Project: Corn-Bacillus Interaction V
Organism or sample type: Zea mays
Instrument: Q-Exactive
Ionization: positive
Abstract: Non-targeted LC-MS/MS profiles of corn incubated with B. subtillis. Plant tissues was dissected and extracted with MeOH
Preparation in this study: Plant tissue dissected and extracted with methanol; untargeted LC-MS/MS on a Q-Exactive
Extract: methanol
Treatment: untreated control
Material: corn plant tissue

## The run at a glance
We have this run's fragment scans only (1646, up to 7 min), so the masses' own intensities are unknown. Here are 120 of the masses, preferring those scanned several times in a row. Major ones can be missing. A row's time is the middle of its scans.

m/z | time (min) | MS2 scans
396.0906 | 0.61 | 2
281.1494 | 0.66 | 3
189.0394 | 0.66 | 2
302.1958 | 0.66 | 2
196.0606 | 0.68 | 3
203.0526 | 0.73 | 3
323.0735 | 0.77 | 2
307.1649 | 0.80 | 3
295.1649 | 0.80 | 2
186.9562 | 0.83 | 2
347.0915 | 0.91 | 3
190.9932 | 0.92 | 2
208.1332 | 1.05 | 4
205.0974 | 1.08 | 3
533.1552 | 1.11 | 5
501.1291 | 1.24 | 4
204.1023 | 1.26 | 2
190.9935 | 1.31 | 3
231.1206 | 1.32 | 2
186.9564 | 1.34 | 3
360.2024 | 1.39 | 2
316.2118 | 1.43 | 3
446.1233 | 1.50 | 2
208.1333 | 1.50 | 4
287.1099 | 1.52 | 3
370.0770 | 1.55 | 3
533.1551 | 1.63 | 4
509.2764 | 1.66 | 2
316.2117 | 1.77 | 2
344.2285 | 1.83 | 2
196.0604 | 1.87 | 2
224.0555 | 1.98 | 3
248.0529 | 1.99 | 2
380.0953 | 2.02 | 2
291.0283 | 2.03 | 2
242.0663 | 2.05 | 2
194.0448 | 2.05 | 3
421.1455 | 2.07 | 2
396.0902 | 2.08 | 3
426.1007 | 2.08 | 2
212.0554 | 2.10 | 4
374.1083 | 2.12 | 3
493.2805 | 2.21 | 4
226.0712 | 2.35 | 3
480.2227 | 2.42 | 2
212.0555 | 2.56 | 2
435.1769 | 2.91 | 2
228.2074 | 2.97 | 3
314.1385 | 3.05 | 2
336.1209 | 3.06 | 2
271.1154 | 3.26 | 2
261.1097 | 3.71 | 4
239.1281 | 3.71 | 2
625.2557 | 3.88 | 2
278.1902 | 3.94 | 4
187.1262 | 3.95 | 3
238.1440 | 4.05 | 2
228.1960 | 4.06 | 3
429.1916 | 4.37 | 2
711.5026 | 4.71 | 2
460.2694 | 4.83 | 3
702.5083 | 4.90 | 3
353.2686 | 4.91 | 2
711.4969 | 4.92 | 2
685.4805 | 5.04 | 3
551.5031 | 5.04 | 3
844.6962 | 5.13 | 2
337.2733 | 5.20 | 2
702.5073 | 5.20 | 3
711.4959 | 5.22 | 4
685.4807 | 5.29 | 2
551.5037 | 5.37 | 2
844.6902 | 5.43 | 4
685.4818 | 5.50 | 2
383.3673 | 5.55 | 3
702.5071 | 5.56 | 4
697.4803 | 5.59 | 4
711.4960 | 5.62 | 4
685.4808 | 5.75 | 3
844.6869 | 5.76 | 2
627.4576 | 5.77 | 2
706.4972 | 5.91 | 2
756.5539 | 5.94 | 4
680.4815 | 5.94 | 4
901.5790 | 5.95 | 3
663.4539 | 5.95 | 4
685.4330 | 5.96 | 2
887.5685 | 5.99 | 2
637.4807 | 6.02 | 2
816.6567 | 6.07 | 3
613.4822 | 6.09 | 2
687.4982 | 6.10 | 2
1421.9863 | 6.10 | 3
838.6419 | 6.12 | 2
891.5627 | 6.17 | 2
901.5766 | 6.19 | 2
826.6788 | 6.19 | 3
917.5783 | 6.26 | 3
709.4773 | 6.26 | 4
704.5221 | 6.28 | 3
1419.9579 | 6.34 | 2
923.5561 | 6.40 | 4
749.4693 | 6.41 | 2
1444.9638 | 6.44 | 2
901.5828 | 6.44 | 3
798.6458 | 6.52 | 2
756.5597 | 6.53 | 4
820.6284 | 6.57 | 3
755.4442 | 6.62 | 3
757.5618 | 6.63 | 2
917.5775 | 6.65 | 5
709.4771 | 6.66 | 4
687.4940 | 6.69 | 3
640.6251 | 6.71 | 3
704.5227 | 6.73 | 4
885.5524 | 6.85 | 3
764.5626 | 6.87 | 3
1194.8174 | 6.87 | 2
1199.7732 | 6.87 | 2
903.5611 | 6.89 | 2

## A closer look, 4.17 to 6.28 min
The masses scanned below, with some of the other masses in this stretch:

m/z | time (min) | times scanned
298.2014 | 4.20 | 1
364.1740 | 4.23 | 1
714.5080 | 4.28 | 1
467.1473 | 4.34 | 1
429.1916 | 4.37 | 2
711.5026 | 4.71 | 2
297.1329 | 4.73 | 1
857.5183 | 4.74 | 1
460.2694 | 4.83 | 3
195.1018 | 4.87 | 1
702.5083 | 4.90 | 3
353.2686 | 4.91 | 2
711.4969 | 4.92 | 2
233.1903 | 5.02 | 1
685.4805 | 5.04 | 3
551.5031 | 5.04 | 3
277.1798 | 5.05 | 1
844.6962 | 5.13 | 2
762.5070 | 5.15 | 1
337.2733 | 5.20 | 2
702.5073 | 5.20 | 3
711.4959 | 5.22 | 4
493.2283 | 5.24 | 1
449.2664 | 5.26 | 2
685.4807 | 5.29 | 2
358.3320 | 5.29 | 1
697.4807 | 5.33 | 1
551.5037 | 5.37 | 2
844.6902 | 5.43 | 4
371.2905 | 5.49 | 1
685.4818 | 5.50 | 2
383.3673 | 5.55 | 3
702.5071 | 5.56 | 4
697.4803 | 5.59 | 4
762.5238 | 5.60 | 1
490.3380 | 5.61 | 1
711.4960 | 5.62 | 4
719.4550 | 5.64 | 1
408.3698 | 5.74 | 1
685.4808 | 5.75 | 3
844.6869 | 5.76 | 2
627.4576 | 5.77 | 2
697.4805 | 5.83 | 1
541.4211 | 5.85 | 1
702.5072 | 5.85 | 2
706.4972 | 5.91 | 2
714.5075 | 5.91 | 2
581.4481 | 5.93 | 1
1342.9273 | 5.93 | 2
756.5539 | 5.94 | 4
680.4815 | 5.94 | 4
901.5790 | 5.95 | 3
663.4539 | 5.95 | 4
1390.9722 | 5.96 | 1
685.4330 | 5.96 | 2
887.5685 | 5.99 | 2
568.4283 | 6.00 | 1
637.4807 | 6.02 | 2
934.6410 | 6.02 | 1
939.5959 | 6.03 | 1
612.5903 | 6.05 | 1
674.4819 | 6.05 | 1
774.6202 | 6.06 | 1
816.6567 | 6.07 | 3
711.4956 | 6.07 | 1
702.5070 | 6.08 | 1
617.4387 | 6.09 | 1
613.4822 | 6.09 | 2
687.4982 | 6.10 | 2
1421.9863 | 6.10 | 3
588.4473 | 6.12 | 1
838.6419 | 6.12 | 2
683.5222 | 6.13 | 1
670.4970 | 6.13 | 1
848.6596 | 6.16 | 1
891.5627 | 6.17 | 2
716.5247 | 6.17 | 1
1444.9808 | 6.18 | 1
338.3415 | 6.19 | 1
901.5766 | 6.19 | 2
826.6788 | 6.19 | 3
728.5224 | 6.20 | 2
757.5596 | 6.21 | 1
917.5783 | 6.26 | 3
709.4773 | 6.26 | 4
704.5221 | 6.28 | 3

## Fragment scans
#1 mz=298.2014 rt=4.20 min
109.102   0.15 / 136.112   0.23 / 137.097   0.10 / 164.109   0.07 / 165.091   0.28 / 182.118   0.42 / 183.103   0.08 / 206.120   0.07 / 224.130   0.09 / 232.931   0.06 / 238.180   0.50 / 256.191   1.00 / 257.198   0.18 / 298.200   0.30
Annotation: Best ion formula, uncertain: C16H28NO4+. (p = 0.81).
Assigned peaks:
- 298.200 C16H28NO4+ precursor
- 256.191 C14H26NO3+ loss of C2H2O
- 238.180 C14H24NO2+ loss of C2H4O2
- 182.118 C10H16NO2+
- 165.091 C10H13O2+
- 136.112 C9H14N+

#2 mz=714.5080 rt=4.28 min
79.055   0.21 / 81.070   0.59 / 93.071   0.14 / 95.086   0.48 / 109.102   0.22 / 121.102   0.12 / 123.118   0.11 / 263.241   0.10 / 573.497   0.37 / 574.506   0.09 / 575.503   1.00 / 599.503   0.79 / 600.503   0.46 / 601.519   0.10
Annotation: Best ion formula, uncertain: C39H73NO8P+. (p = 0.83).
Assigned peaks:
- 575.503 C37H67O4+
- 123.118 C9H15+
- 121.102 C9H13+
- 109.102 C8H13+
- 95.086 C7H11+
- 93.071 C7H9+
- 81.070 C6H9+
- 79.055 C6H7+

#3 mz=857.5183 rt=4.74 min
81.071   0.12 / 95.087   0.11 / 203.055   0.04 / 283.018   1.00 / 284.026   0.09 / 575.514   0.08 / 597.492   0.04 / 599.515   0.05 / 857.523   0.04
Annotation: [M+Na]+ of PI 34:2, C43H79O13P. (p = 0.96).
Assigned peaks:
- 857.523 C43H79NaO13P+ precursor
- 283.018 C6H13NaO9P+
- 203.055 C8H11O6+
- 95.087 C7H11+
- 81.071 C6H9+

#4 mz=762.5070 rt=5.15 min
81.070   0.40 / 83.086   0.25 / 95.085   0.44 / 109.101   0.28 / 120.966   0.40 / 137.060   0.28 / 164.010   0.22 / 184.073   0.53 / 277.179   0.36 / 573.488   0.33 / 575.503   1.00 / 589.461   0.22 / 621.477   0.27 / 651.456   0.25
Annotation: The ion is best explained as C43H73NO8P+.
Assigned peaks:
- 651.456 C41H64O4P+
- 575.503 C37H67O4+
- 573.488 C37H65O4+
- 277.179 C17H25O3+
- 184.073 C5H15NO4P+
- 164.010 C4H7NO4P+
- 137.060 C8H9O2+
- 109.101 C8H13+
- 95.085 C7H11+
- 83.086 C6H11+
- 81.070 C6H9+

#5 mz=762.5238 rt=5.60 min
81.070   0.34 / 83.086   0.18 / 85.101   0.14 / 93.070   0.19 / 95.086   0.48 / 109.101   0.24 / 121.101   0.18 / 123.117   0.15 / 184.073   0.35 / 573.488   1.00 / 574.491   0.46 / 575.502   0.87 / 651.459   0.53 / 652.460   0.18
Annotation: Level 4: C40H77NO10P+.
Assigned peaks:
- 651.459 C34H68O9P+
- 575.502 C37H67O4+
- 573.488 C37H65O4+
- 184.073 C5H15NO4P+
- 123.117 C9H15+
- 121.101 C9H13+
- 109.101 C8H13+
- 95.086 C7H11+
- 93.070 C7H9+
- 85.101 C6H13+
- 83.086 C6H11+
- 81.070 C6H9+

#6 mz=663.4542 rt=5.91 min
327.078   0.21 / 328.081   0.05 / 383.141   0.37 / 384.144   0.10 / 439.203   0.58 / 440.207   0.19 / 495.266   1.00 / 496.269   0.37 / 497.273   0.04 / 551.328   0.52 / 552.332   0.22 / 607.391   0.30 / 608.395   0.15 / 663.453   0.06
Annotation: [M+H]+ of Tris(2,4-di-tert-butylphenyl)phosphate (C42H63O4P); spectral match. CC(C)(C)c1ccc(OP(=O)(Oc2ccc(C(C)(C)C)cc2C(C)(C)C)Oc2ccc(C(C)(C)C)cc2C(C)(C)C)c(C(C)(C)C)c1. (Organic phosphoric acids and derivatives).
Assigned peaks:
- 663.453 C42H64O4P+ precursor
- 607.391 C38H56O4P+ loss of C4H8
- 551.328 C34H48O4P+
- 495.266 C30H40O4P+
- 439.203 C26H32O4P+
- 383.141 C22H24O4P+
- 327.078 C18H16O4P+

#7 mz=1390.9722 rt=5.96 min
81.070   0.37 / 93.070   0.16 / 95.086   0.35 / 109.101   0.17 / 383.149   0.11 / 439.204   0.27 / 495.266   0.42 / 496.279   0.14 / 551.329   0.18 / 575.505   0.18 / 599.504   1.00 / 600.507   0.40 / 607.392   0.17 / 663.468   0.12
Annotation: Fragments with one fitting formula: 109.101 C8H13+, 95.086 C7H11+, 93.070 C7H9+, 81.070 C6H9+.

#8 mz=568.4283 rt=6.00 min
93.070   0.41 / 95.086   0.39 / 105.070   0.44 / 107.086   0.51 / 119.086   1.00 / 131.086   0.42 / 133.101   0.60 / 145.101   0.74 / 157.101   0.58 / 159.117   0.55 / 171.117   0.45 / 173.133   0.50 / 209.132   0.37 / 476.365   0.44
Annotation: Fragments with one fitting formula: 173.133 C13H17+, 171.117 C13H15+, 159.117 C12H15+, 157.101 C12H13+, 145.101 C11H13+, 133.101 C10H13+, 131.086 C10H11+, 119.086 C9H11+, 107.086 C8H11+, 105.070 C8H9+, 95.086 C7H11+, 93.070 C7H9+. Candidate ion formulas, none certain: C36H59NO2P+ 0.13.

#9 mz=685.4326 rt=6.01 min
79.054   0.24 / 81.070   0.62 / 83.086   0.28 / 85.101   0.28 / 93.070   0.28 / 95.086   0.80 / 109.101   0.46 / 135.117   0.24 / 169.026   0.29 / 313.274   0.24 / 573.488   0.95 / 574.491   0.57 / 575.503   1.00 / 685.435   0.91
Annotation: Best ion formula, uncertain: C42H63NaO4P+. (p = 0.86). Class: Organic phosphoric acids and derivatives. This ion alone may not settle the call.
Assigned peaks:
- 685.435 C42H63NaO4P+ precursor
- 135.117 C10H15+
- 109.101 C8H13+
- 95.086 C7H11+
- 93.070 C7H9+
- 85.101 C6H13+
- 83.086 C6H11+
- 81.070 C6H9+
- 79.054 C6H7+

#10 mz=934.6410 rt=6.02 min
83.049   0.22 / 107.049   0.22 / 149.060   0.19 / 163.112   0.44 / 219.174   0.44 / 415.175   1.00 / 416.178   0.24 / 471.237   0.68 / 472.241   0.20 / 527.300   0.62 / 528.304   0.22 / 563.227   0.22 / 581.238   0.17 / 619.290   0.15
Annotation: Likely CC(C)(C)c1cc(CCC(=O)OCC(CO)(COC(=O)CCc2cc(C(C)(C)C)c(O)c(C(C)(C)C)c2)COC(=O)CCc2cc(C(C)(C)C)c(O)c(C(C)(C)C)c2)cc(C(C)(C)C)c1O (C56H84O10, [M+NH4]+). (p = 0.75).
Assigned peaks:
- 581.238 C32H37O10+
- 527.300 C31H43O7+
- 471.237 C27H35O7+
- 415.175 C23H27O7+
- 219.174 C15H23O+ (*Cc1cc(C(C)(C)C)c(O)c(C(C)(C)C)c1)
- 163.112 C11H15O+
- 149.060 C9H9O2+
- 107.049 C7H7O+ hydroxybenzyl
- 83.049 C5H7O+
Ranked candidates for C56H84O10 [M+NH4]+:
- CC(C)(C)c1cc(CCC(=O)OCC(CO)(COC(=O)CCc2cc(C(C)(C)C)c(O)c(C(C)(C)C)c2)COC(=O)CCc2cc(C(C)(C)C)c(O)c(C(C)(C)C)c2)cc(C(C)(C)C)c1O, p=75%
- not listed, p=25%

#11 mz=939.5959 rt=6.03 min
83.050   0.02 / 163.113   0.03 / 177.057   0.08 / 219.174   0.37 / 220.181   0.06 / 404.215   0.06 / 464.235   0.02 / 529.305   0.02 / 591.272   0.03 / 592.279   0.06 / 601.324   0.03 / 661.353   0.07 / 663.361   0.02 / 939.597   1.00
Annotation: Comes out with scan 10, and the two masses fit one molecule, C56H84O10, as [M+NH4]+ there and [M+Na]+ here. Tentatively CC(C)(C)c1cc(CCC(=O)OCC(CO)(COC(=O)CCc2cc(C(C)(C)C)c(O)c(C(C)(C)C)c2)COC(=O)CCc2cc(C(C)(C)C)c(O)c(C(C)(C)C)c2)cc(C(C)(C)C)c1O (C56H84O10, [M+Na]+). A better scan would help confirm this. (p = 0.62).
Assigned peaks:
- 939.597 C56H84NaO10+ precursor
- 220.181 C15H24O+•
- 219.174 C15H23O+
- 83.050 C5H7O+
Ranked candidates for C56H84O10 [M+Na]+:
- CC(C)(C)c1cc(CCC(=O)OCC(CO)(COC(=O)CCc2cc(C(C)(C)C)c(O)c(C(C)(C)C)c2)COC(=O)CCc2cc(C(C)(C)C)c(O)c(C(C)(C)C)c2)cc(C(C)(C)C)c1O, p=62%
- not listed, p=38%

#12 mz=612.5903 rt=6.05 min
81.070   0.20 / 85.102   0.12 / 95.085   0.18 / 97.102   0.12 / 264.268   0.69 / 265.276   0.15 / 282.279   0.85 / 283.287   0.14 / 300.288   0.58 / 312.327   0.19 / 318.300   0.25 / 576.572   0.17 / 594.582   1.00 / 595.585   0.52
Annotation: Tentatively the lipid Cer 38:0;O3 (C38H77NO4, [M+H]+). (p = 0.65).
Assigned peaks:
- 594.582 C38H76NO3+ loss of H2O
- 576.572 C38H74NO2+ loss of 2 H2O
- 318.300 C18H40NO3+
- 312.327 C20H42NO+
- 300.288 C18H38NO2+
- 282.279 C18H36NO+
- 264.268 C18H34N+
- 97.102 C7H13+
- 95.085 C7H11+
- 85.102 C6H13+
- 81.070 C6H9+

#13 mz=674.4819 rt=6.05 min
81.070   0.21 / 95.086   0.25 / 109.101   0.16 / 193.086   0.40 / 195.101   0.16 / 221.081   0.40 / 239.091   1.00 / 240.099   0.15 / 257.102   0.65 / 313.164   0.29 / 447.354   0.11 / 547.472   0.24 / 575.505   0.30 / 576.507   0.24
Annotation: Tentatively the lipid PA 34:2 (C37H69O8P, [M+H]+). What was isolated is the M+1 isotope of that ion. (p = 0.61)

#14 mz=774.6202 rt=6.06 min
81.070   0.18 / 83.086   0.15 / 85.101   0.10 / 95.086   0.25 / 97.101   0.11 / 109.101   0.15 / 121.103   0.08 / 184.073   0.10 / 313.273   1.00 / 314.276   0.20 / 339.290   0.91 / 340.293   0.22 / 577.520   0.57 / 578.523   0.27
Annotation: Fragments with one fitting formula: 109.101 C8H13+, 97.101 C7H13+, 95.086 C7H11+, 85.101 C6H13+, 83.086 C6H11+, 81.070 C6H9+.

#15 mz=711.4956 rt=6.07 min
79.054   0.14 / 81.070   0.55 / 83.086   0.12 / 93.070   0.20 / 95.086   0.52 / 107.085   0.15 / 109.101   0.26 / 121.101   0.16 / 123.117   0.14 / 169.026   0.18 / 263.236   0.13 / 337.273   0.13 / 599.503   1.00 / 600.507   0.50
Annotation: Tentatively CCCCCC=CCC=CCCCCCCCC(=O)OCC(COP(=O)(O)OC)OC(=O)CCCCCCCC=CCC=CCCCCC or a related isomer (C40H71O8P, [M+H]+). (p = 0.56). Class: Glycerophospholipids.
Assigned peaks:
- 599.503 C39H67O4+
- 337.273 C21H37O3+
- 263.236 C18H31O+
- 169.026 C4H10O5P+
- 123.117 C9H15+
- 121.101 C9H13+
- 109.101 C8H13+
- 107.085 C8H11+
- 95.086 C7H11+
- 93.070 C7H9+
- 83.086 C6H11+
- 81.070 C6H9+
- 79.054 C6H7+

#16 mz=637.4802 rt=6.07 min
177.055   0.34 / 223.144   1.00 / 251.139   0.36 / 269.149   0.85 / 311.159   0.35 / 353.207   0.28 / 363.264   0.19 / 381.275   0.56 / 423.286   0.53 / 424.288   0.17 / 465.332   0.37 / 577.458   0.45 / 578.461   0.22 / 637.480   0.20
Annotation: Precursor loses C2H4O2 to 577.458.

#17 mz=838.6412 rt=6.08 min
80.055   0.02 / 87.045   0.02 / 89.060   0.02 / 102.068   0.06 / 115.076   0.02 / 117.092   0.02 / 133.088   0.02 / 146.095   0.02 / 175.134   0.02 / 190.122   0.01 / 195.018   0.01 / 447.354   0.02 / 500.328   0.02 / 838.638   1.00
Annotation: Probably HexCer 40:1;O4, C46H89NO10, as [M+Na]+. This ion alone may not settle the call. (p = 0.77).
Assigned peaks:
- 838.638 C46H89NNaO10+ precursor
- 190.122 C12H16NO+
- 146.095 C8H13NNa+
- 117.092 C6H13O2+
- 115.076 C6H11O2+
- 87.045 C4H7O2+

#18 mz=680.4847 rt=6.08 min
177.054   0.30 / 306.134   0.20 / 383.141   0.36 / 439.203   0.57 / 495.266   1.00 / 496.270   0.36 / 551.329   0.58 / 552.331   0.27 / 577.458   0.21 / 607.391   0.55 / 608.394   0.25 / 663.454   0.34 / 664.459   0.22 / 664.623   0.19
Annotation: Comes out with scan 6, and together they fit one molecule, C42H63O4P, as [M+H]+ there and [M+NH4]+ here. Tentatively Tris(2,4-di-tert-butylphenyl)phosphate, CC(C)(C)c1ccc(OP(=O)(Oc2ccc(C(C)(C)C)cc2C(C)(C)C)Oc2ccc(C(C)(C)C)cc2C(C)(C)C)c(C(C)(C)C)c1 (C42H63O4P, [M+NH4]+). (p = 0.58).
Assigned peaks:
- 664.459 C42H65O4P+•
- 663.454 C42H64O4P+ loss of NH3
- 607.391 C38H56O4P+ loss of C4H11N
- 551.329 C34H48O4P+
- 495.266 C30H40O4P+
- 439.203 C26H32O4P+
- 383.141 C22H24O4P+
Ranked candidates for C42H63O4P [M+NH4]+:
- Tris(2,4-di-tert-butylphenyl)phosphate, CC(C)(C)c1ccc(OP(=O)(Oc2ccc(C(C)(C)C)cc2C(C)(C)C)Oc2ccc(C(C)(C)C)cc2C(C)(C)C)c(C(C)(C)C)c1, p=58%
- not listed, p=42%

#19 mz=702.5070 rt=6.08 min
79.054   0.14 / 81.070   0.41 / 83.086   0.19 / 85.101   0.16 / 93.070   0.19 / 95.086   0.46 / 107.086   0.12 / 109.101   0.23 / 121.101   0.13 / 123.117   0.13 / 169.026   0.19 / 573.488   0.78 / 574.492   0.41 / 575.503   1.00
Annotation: Best ion formula, uncertain: C38H73NO8P+. (p = 0.68).
Assigned peaks:
- 575.503 C37H67O4+
- 573.488 C37H65O4+
- 169.026 C4H10O5P+
- 123.117 C9H15+
- 121.101 C9H13+
- 109.101 C8H13+
- 107.086 C8H11+
- 95.086 C7H11+
- 93.070 C7H9+
- 85.101 C6H13+
- 83.086 C6H11+
- 81.070 C6H9+
- 79.054 C6H7+
Ranked candidates for C38H69O8P [M+NH4]+:
- CCC=CCC=CCC=CCCCCCCCC(=O)OC(COC(=O)CCCCCCCCCCCCCCC)COP(=O)(O)OC, p=13%
- not listed, p=87%

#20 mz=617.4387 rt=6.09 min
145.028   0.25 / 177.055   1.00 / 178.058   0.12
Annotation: Tentatively COc1cc(C=CC(=O)OCC2COC(=O)CCCCCCCCCCCCCCCCCCCCCCCO2)ccc1O or a related isomer (C37H60O7, [M+H]+). (p = 0.51).
Assigned peaks:
- 177.055 C10H9O3+
- 145.028 C9H5O2+
Ranked candidates:
- COc1cc(C=CC(=O)OCC2COC(=O)CCCCCCCCCCCCCCCCCCCCCCCO2)ccc1O as [M+H]+, p=32%
- COc1cc(C=CC(=O)OCCCCCCCCCCCCCCCCCCCCCCCC(=O)OCC(O)CO)ccc1O as [M+H-H2O]+, p=9%
- not listed, p=59%

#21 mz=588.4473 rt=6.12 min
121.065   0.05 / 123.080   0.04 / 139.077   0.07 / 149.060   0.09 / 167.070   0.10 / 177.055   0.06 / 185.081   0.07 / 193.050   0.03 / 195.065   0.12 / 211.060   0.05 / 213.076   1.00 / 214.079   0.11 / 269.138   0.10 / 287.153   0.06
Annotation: Ion C32H62NO8+, likely [M+NH4]+ of C32H58O8; structure open. (p = 0.88). Class: Carboxylic acids and derivatives.
Assigned peaks:
- 269.138 C14H21O5+
- 213.076 C10H13O5+
- 211.060 C10H11O5+
- 195.065 C10H11O4+
- 185.081 C9H13O4+
- 177.055 C10H9O3+
- 167.070 C9H11O3+
- 149.060 C9H9O2+
- 121.065 C8H9O+
Ranked candidates for C32H58O8 [M+NH4]+:
- tris(2-ethylhexyl) 2-acetyloxypropane-1,2,3-tricarboxylate, CCCCC(CC)COC(=O)CC(CC(=O)OCC(CC)CCCC)(OC(C)=O)C(=O)OCC(CC)CCCC, p=27%
- not listed, p=73%

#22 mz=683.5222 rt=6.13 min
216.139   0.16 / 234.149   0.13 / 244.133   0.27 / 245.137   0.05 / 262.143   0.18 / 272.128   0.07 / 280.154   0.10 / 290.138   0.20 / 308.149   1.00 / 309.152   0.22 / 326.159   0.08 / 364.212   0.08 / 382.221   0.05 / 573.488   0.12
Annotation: Best ion formula, uncertain: C38H71N2O8+. (p = 0.58).
Assigned peaks:
- 573.488 C37H65O4+
- 382.221 C20H32NO6+
- 364.212 C20H30NO5+
- 326.159 C16H24NO6+
- 308.149 C16H22NO5+
- 290.138 C16H20NO4+
- 280.154 C15H22NO4+
- 272.128 C16H18NO3+
- 262.143 C15H20NO3+
- 244.133 C15H18NO2+
- 234.149 C14H20NO2+
- 216.139 C14H18NO+

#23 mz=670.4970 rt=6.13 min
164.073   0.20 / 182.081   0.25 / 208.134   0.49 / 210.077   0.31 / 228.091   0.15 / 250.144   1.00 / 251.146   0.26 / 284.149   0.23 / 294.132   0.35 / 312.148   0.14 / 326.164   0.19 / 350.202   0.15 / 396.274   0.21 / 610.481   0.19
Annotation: No annotation.

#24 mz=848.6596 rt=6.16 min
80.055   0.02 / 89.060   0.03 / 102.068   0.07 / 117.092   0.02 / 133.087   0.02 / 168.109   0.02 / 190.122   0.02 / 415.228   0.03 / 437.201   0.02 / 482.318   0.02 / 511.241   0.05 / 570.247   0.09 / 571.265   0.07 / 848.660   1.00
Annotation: The ion is C48H91NNaO9+. This ion alone may not settle the call.

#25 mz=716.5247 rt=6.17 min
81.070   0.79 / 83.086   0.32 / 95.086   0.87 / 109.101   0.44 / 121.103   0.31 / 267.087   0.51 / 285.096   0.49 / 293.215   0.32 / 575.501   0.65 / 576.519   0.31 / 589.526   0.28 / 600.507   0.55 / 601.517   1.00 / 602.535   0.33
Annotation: [M+H]+ of PE 34:2, C39H74NO8P (rule-based lipid annotation).
Assigned peaks:
- 575.501 C37H67O4+
- 293.215 C21H27N+•
- 109.101 C8H13+
- 95.086 C7H11+
- 83.086 C6H11+
- 81.070 C6H9+

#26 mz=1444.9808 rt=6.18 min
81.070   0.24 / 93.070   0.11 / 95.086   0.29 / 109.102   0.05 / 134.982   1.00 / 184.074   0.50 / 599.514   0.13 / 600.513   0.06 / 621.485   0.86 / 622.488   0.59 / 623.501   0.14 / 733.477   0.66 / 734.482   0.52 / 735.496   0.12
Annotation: Fragments with one fitting formula: 95.086 C7H11+, 93.070 C7H9+, 81.070 C6H9+.

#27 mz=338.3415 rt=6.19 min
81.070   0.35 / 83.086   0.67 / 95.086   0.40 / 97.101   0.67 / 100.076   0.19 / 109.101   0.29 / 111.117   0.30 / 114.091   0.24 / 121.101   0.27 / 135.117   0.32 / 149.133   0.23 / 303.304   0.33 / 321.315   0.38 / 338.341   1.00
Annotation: Ion C22H44NO+, likely [M+H]+ of C22H43NO; structure open. (p = 0.98). Class: Fatty Acyls.
Assigned peaks:
- 338.341 C22H44NO+ precursor
- 321.315 C22H41O+ loss of NH3
- 303.304 C22H39+ loss of H2O + NH3
- 149.133 C11H17+
- 135.117 C10H15+
- 121.101 C9H13+
- 114.091 C6H12NO+
- 111.117 C8H15+
- 109.101 C8H13+
- 100.076 C5H10NO+
- 97.101 C7H13+
- 95.086 C7H11+
- 83.086 C6H11+
- 81.070 C6H9+

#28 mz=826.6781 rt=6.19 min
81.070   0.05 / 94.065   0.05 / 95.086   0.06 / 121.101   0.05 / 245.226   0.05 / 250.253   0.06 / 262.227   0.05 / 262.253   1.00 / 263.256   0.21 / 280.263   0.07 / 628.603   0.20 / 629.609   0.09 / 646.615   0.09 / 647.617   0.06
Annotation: Ion C48H92NO9+, likely [M+H]+ of C48H91NO9; structure open. (p = 0.98). Class: Sphingolipids.
Assigned peaks:
- 646.615 C42H80NO3+
- 628.603 C42H78NO2+
- 280.263 C18H34NO+
- 262.253 C18H32N+
- 250.253 C17H32N+
- 245.226 C18H29+
- 121.101 C9H13+
- 95.086 C7H11+
- 94.065 C6H8N+
- 81.070 C6H9+

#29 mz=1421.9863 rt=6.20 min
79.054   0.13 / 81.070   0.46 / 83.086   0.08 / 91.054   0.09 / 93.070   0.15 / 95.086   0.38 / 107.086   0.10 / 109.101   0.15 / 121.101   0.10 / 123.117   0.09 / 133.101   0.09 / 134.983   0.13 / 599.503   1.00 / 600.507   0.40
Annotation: Elutes with scan 15, and together they fit one molecule, C40H71O8P, as [M+H]+ there and [2M+H]+ here. So this ion is probably C80H143O16P2+.

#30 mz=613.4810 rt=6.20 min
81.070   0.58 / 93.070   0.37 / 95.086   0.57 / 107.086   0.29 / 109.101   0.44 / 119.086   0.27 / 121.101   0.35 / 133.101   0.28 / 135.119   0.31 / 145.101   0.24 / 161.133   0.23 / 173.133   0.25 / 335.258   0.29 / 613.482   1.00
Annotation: Ion C39H65O5+, likely [M+H]+ of C39H64O5; structure open. (p = 0.95). Class: Glycerolipids.
Assigned peaks:
- 613.482 C39H65O5+ precursor
- 335.258 C21H35O3+
- 173.133 C13H17+
- 161.133 C12H17+
- 145.101 C11H13+
- 133.101 C10H13+
- 121.101 C9H13+
- 119.086 C9H11+
- 109.101 C8H13+
- 107.086 C8H11+
- 95.086 C7H11+
- 93.070 C7H9+
- 81.070 C6H9+

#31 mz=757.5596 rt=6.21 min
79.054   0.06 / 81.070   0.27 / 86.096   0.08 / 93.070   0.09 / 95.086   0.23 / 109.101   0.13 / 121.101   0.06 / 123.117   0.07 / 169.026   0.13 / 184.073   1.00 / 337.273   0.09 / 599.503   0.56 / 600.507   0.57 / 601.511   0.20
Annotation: Ion C42H79NO8P+, likely [M+H]+ of C42H78NO8P; structure open. (p = 0.84) Class: Glycerophospholipids. What was isolated is the M+1 isotope of that ion.

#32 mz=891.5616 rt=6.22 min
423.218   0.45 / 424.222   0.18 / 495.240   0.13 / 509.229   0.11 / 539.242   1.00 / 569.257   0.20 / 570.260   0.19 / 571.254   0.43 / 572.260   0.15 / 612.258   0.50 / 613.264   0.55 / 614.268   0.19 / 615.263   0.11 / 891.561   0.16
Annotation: Not annotated.

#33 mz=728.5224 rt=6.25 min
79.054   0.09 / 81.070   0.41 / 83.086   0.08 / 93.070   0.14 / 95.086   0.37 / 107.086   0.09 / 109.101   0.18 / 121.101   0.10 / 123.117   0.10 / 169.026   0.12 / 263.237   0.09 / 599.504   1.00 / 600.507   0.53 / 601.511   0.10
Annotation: [M+NH4]+ of C40H71O8P; probably CCCCCC=CCC=CCCCCCCCC(=O)OCC(COP(=O)(O)OC)OC(=O)CCCCCCCC=CCC=CCCCCC or a near isomer. (p = 0.72).
Assigned peaks:
- 599.504 C39H67O4+
- 263.237 C18H31O+
- 169.026 C4H10O5P+
- 123.117 C9H15+
- 121.101 C9H13+
- 109.101 C8H13+
- 107.086 C8H11+
- 95.086 C7H11+
- 93.070 C7H9+
- 83.086 C6H11+
- 81.070 C6H9+
- 79.054 C6H7+

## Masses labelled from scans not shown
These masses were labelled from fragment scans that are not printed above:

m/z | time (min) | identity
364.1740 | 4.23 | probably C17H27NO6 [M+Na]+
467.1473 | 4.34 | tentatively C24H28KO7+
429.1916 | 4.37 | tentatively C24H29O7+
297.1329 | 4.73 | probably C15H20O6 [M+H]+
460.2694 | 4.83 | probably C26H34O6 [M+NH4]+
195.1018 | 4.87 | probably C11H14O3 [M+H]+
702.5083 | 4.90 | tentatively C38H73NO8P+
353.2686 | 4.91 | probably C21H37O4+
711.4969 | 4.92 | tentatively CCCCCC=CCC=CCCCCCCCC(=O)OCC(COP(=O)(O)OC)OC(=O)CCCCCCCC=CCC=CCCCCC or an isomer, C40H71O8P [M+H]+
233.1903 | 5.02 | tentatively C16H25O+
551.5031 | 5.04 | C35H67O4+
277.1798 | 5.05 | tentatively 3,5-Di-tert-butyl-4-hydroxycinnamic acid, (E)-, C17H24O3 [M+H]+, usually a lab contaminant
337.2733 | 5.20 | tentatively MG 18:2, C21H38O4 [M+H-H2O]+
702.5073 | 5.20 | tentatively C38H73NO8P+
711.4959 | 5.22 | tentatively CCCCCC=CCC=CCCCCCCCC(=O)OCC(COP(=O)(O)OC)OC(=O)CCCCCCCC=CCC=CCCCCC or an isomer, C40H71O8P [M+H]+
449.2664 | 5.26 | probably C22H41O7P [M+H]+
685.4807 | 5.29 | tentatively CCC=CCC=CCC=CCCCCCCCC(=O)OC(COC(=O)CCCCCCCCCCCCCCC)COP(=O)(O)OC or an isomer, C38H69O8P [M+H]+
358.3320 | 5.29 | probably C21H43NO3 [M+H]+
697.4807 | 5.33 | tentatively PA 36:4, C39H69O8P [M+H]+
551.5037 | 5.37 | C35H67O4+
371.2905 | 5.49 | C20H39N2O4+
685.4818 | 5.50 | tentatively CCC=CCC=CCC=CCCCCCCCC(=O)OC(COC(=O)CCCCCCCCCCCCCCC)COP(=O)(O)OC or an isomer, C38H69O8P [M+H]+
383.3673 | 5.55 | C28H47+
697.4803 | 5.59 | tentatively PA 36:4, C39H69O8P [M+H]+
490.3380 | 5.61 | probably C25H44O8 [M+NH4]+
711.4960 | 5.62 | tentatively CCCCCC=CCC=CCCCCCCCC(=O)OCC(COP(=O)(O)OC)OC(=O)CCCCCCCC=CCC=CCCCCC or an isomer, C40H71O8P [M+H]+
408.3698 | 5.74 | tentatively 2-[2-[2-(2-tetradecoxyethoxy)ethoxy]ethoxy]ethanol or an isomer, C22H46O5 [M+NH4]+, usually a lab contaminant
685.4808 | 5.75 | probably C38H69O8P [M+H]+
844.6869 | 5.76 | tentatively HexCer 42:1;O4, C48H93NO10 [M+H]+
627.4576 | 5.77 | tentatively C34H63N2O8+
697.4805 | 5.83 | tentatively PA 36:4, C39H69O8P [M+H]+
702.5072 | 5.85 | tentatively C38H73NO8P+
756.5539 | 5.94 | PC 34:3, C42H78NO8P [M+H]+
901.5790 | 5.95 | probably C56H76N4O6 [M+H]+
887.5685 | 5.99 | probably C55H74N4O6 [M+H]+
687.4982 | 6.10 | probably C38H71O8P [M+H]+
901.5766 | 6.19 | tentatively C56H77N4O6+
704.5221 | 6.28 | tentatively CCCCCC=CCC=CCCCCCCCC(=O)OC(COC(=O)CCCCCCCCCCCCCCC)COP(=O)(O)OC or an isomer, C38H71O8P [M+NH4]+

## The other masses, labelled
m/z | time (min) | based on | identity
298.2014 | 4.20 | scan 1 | tentatively C16H28NO4+
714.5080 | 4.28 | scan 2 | tentatively C39H73NO8P+
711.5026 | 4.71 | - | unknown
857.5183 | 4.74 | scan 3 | PI 34:2, C43H79O13P [M+Na]+
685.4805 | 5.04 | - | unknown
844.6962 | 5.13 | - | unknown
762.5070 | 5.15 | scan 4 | C43H73NO8P+
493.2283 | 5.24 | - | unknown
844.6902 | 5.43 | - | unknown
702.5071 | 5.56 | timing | probably [M+NH4]+ of the molecule that gives 685.4818 (C38H69O8P)
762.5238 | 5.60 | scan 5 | C40H77NO10P+
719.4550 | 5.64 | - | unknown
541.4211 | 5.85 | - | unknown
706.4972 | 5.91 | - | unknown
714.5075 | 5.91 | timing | probably [M+NH4]+ of the molecule that gives 697.4805 (tentatively PA 36:4)
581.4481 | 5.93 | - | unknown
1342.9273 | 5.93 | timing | probably [2M+NH4]+ of the molecule that gives 663.4539 (putatively Tris(2,4-di-tert-butylphenyl)phosphate), usually a lab contaminant
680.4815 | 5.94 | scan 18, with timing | probably [M+NH4]+ of the molecule that gives 663.4539 (putatively Tris(2,4-di-tert-butylphenyl)phosphate), usually a lab contaminant
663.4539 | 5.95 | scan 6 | putatively Tris(2,4-di-tert-butylphenyl)phosphate, C42H63O4P [M+H]+, usually a lab contaminant
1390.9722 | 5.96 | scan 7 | unknown
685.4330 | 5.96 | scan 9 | tentatively C42H63NaO4P+
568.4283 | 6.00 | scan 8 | unknown
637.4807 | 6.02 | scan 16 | unknown
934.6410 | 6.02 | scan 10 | likely CC(C)(C)c1cc(CCC(=O)OCC(CO)(COC(=O)CCc2cc(C(C)(C)C)c(O)c(C(C)(C)C)c2)COC(=O)CCc2cc(C(C)(C)C)c(O)c(C(C)(C)C)c2)cc(C(C)(C)C)c1O, C56H84O10 [M+NH4]+, usually a lab contaminant
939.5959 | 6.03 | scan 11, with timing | probably [M+Na]+ of the molecule that gives 934.6410 (C56H84O10), usually a lab contaminant
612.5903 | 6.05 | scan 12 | tentatively Cer 38:0;O3, C38H77NO4 [M+H]+
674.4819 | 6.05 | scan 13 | perhaps an isotope peak of C37H70O8P+
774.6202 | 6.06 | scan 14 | unknown
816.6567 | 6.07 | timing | probably [M+H]+ of the molecule that gives 838.6419 (likely HexCer 40:1;O4)
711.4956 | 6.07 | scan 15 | tentatively CCCCCC=CCC=CCCCCCCCC(=O)OCC(COP(=O)(O)OC)OC(=O)CCCCCCCC=CCC=CCCCCC or an isomer, C40H71O8P [M+H]+
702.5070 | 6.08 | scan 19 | tentatively C38H73NO8P+
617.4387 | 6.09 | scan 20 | tentatively COc1cc(C=CC(=O)OCC2COC(=O)CCCCCCCCCCCCCCCCCCCCCCCO2)ccc1O or an isomer, C37H60O7 [M+H]+
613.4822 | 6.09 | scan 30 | probably C39H64O5 [M+H]+
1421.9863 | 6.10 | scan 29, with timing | probably [2M+H]+ of the molecule that gives 711.4956 (C40H71O8P)
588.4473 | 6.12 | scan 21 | probably C32H58O8 [M+NH4]+
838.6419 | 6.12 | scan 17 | likely HexCer 40:1;O4, C46H89NO10 [M+Na]+
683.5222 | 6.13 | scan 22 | tentatively C38H71N2O8+
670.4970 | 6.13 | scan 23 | unknown
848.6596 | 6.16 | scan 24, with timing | probably [M+Na]+ of the molecule that gives 826.6788 (C48H91NO9)
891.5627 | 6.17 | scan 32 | unknown
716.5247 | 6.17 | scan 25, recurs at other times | PE 34:2, C39H74NO8P [M+H]+ (perhaps background, or a peak's tail)
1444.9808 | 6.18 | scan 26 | unknown
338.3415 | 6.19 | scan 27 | probably C22H43NO [M+H]+
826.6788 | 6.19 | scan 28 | probably C48H91NO9 [M+H]+
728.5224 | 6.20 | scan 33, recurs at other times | likely CCCCCC=CCC=CCCCCCCCC(=O)OCC(COP(=O)(O)OC)OC(=O)CCCCCCCC=CCC=CCCCCC or an isomer, C40H71O8P [M+NH4]+ (perhaps background, or a peak's tail)
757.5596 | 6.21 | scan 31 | perhaps an isotope peak of C42H79NO8P+
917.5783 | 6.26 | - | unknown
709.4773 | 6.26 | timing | probably [M+Na]+ of the molecule that gives 704.5221 (C38H71O8P)

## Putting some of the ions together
- At 5.50 min, 2 masses probably come from one molecule, tentatively CCC=CCC=CCC=CCCCCCCCC(=O)OC(COC(=O)CCCCCCCCCCCCCCC)COP(=O)(O)OC or an isomer (C38H69O8P): 685.4818 [M+H]+ and 702.5071 [M+NH4]+.
- At 5.83 min, 2 masses probably come from one molecule, tentatively PA 36:4 (C39H69O8P): 697.4805 [M+H]+ and 714.5075 [M+NH4]+.
- At 5.95 min, 3 masses probably come from one molecule, putatively Tris(2,4-di-tert-butylphenyl)phosphate (C42H63O4P), usually a lab contaminant: 663.4539 [M+H]+, 680.4815 [M+NH4]+ and 1342.9273 [2M+NH4]+.
- At 6.02 min, 2 masses probably come from one molecule, likely CC(C)(C)c1cc(CCC(=O)OCC(CO)(COC(=O)CCc2cc(C(C)(C)C)c(O)c(C(C)(C)C)c2)COC(=O)CCc2cc(C(C)(C)C)c(O)c(C(C)(C)C)c2)cc(C(C)(C)C)c1O (C56H84O10), usually a lab contaminant: 934.6410 [M+NH4]+ and 939.5959 [M+Na]+.
- At 6.07 min, 2 masses probably come from one molecule, tentatively CCCCCC=CCC=CCCCCCCCC(=O)OCC(COP(=O)(O)OC)OC(=O)CCCCCCCC=CCC=CCCCCC or an isomer (C40H71O8P): 711.4956 [M+H]+ and 1421.9863 [2M+H]+.
- At 6.12 min, 2 masses probably come from one molecule, likely HexCer 40:1;O4 (C46H89NO10): 838.6419 [M+Na]+ and 816.6567 [M+H]+.
- At 6.19 min, 2 masses probably come from one molecule, C48H91NO9: 826.6788 [M+H]+ and 848.6596 [M+Na]+.
- At 6.28 min, 2 masses probably come from one molecule, tentatively CCCCCC=CCC=CCCCCCCCC(=O)OC(COC(=O)CCCCCCCCCCCCCCC)COP(=O)(O)OC or an isomer (C38H71O8P): 704.5221 [M+NH4]+ and 709.4773 [M+Na]+.